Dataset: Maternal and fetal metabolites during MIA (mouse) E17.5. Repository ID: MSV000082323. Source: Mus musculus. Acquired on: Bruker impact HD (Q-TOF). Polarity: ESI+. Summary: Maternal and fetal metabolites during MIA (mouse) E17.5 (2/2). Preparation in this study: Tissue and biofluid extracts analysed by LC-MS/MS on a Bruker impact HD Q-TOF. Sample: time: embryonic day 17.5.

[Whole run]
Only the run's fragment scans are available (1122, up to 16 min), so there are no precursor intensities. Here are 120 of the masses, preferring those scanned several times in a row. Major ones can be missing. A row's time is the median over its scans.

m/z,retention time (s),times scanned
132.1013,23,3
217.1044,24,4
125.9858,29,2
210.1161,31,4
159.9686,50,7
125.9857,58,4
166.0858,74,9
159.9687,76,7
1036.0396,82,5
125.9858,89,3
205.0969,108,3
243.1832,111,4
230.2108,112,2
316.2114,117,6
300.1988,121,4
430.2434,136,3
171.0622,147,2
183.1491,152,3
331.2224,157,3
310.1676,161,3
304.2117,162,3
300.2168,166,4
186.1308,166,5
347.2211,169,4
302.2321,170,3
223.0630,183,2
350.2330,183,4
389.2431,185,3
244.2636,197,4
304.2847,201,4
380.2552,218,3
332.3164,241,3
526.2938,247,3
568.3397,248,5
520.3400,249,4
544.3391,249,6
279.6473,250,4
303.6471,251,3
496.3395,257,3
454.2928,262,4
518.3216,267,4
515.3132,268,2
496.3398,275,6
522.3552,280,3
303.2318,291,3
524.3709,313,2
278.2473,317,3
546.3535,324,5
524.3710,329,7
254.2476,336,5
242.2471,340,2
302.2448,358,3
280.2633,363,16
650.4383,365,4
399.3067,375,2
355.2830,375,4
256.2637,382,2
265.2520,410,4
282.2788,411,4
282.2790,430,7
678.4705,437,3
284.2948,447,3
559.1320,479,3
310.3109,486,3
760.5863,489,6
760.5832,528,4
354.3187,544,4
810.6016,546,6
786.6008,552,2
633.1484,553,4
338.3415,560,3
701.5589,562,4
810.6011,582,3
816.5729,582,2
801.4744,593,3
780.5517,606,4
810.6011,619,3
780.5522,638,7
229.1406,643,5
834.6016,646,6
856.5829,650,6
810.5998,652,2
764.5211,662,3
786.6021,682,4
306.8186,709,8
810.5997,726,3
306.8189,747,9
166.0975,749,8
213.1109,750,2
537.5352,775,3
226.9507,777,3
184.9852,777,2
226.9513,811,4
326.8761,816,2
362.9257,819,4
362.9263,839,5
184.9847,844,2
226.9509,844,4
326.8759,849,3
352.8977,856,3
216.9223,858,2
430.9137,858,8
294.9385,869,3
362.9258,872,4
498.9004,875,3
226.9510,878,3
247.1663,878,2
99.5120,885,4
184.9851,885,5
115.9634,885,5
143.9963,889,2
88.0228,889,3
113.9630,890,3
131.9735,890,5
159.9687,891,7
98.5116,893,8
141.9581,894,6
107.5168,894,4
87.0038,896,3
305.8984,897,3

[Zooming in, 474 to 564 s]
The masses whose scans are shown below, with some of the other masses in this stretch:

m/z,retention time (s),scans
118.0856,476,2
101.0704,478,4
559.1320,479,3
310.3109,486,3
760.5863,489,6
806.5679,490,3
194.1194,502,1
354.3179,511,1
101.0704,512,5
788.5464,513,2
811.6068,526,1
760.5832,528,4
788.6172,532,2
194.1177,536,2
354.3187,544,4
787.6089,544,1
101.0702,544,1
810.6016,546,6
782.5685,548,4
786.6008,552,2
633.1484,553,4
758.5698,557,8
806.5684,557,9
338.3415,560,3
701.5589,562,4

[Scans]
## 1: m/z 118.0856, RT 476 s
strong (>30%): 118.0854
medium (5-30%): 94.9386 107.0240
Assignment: Best ion formula, uncertain: C5H12NO2+. This scan alone may not settle the call.

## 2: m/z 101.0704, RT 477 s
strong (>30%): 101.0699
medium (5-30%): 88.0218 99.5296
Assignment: Best ion formula, uncertain: C4H9N2O+. This scan alone may not settle the call.

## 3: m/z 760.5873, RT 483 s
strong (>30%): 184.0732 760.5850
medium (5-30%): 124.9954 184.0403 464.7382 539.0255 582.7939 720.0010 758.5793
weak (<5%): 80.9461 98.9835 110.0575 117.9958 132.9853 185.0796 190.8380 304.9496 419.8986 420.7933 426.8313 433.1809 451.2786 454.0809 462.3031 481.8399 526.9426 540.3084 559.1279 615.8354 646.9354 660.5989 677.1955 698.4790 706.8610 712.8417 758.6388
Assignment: Fragments are those of a phosphatidylcholine. Mass fits PC 34:1, C42H82NO8P, as [M+H]+.
Assigned peaks:
760.5850: C42H83NO8P+ (precursor)
451.2786: C22H44O7P+
184.0732: C5H15NO4P+
184.0403: C11H6NO2+

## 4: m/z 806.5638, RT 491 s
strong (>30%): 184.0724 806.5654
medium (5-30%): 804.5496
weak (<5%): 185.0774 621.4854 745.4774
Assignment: C46H81NO8P+; most likely C46H80NO8P as [M+H]+. No structure assigned. Class: Glycerophospholipids.
Assigned peaks:
806.5654: C46H81NO8P+ (precursor)
184.0724: C5H15NO4P+

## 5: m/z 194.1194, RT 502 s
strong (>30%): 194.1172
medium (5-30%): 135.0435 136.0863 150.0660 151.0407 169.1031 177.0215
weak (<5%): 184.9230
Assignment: Best ion formula, uncertain: C11H16NO2+. This scan alone may not settle the call.

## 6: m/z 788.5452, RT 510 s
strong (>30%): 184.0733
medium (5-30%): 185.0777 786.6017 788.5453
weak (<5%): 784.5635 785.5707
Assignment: Tentatively the lipid PC 34:3;O2 (C42H78NO10P, [M+H]+).
Assigned peaks:
788.5453: C42H79NO10P+ (precursor)
184.0733: C5H15NO4P+

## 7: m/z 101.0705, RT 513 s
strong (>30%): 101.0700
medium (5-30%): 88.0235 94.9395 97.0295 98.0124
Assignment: Best ion formula, uncertain: C4H9N2O+.

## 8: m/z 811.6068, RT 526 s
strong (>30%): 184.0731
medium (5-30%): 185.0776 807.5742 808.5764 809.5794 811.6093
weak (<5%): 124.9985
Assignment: Probably PC 38:4, C46H84NO8P, as [M+H]+. The selected precursor is its M+1 isotope peak.

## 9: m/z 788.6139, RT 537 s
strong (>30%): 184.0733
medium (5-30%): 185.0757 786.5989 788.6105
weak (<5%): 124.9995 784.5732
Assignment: [M+H]+ of PC 36:1, C44H86NO8P (rule-based lipid annotation). Only the total of carbons and double bonds is known.
Assigned peaks:
788.6105: C44H87NO8P+ (precursor)
184.0733: C5H15NO4P+
124.9995: C2H6O4P+

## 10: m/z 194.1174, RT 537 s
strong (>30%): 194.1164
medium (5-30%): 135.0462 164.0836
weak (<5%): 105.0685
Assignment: Best ion formula, uncertain: C11H16NO2+.

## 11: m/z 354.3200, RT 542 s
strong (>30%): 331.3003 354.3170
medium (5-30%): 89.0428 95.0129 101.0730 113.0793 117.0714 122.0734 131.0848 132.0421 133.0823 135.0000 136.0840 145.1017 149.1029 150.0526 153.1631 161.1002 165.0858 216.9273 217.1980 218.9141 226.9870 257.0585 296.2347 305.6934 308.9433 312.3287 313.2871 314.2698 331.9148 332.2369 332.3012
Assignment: Unassigned.

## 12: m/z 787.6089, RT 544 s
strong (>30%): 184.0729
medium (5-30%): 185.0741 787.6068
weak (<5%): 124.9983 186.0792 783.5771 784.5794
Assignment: Best ion formula, uncertain: C44H85NO8P+. The selected precursor is its M+1 isotope peak.

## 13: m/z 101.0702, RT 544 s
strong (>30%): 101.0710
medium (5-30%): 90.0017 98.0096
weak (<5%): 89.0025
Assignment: C4H9N2O+; most likely C4H8N2O as [M+H]+. No structure assigned.

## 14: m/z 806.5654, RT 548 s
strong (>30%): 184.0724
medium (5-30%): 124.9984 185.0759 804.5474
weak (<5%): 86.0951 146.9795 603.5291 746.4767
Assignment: C46H81NO8P+; most likely C46H80NO8P as [M+H]+. No structure assigned. Class: Glycerophospholipids.
Assigned peaks:
184.0724: C5H15NO4P+

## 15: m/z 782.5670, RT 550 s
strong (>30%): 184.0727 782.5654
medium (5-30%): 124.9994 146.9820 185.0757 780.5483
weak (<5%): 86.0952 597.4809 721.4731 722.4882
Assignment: Best ion formula, uncertain: C44H81NO8P+. Class: Glycerophospholipids.
Assigned peaks:
782.5654: C44H81NO8P+ (precursor)
597.4809: C32H70O7P+
184.0727: C5H15NO4P+
124.9994: C2H6O4P+

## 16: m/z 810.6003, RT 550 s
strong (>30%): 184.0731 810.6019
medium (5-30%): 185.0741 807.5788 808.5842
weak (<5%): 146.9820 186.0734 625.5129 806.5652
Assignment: C46H85NO8P+; most likely C46H84NO8P as [M+H]+. No structure assigned. Class: Glycerophospholipids.
Assigned peaks:
810.6019: C46H85NO8P+ (precursor)
184.0731: C5H15NO4P+

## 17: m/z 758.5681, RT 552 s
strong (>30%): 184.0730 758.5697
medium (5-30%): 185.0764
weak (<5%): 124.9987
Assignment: Tentatively the lipid PC 34:2 (C42H80NO8P, [M+H]+).
Assigned peaks:
758.5697: C42H81NO8P+ (precursor)
184.0730: C5H15NO4P+

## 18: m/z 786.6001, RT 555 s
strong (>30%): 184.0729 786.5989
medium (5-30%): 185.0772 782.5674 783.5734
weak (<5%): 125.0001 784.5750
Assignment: PC 36:2, C44H84NO8P, [M+H]+; phosphatidylcholine by its class-specific fragments.
Assigned peaks:
786.5989: C44H85NO8P+ (precursor)
184.0729: C5H15NO4P+

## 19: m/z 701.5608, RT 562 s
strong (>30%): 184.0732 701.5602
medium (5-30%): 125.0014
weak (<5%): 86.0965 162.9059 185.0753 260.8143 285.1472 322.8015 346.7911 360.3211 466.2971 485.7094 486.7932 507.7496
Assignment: Fragments are those of a sphingomyelin. Mass fits SM 34:2;O2, C39H77N2O6P, as [M+H]+.
Assigned peaks:
701.5602: C39H78N2O6P+ (precursor)
184.0732: C5H15NO4P+

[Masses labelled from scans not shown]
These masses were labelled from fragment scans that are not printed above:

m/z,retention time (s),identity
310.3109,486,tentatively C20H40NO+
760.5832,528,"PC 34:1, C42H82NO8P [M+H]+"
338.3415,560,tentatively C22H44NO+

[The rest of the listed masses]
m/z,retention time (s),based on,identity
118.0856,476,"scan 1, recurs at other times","tentatively C5H12NO2+ (perhaps background, or a peak's tail)"
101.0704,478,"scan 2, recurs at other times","tentatively C4H9N2O+ (perhaps background, or a peak's tail)"
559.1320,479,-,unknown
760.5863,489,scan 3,"PC 34:1, C42H82NO8P [M+H]+"
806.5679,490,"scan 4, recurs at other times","probably C46H80NO8P [M+H]+ (perhaps background, or a peak's tail)"
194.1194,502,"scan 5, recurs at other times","tentatively C11H16NO2+ (perhaps background, or a peak's tail)"
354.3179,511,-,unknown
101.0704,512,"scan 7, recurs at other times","tentatively C4H9N2O+ (perhaps background, or a peak's tail)"
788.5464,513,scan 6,"tentatively PC 34:3;O2, C42H78NO10P [M+H]+"
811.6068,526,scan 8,perhaps an isotope peak of C46H85NO8P+
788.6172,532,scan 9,"PC 36:1, C44H86NO8P [M+H]+"
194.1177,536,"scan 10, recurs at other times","tentatively C11H16NO2+ (perhaps background, or a peak's tail)"
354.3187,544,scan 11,unknown
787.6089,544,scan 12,perhaps an isotope peak of C44H85NO8P+
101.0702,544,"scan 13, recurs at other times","probably C4H8N2O [M+H]+ (perhaps background, or a peak's tail)"
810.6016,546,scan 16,probably C46H84NO8P [M+H]+
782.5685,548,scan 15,tentatively C44H81NO8P+
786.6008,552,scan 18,"PC 36:2, C44H84NO8P [M+H]+"
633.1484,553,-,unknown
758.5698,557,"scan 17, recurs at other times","tentatively PC 34:2, C42H80NO8P [M+H]+ (perhaps background, or a peak's tail)"
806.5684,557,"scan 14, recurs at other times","probably C46H80NO8P [M+H]+ (perhaps background, or a peak's tail)"
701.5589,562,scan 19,"SM 34:2;O2, C39H77N2O6P [M+H]+"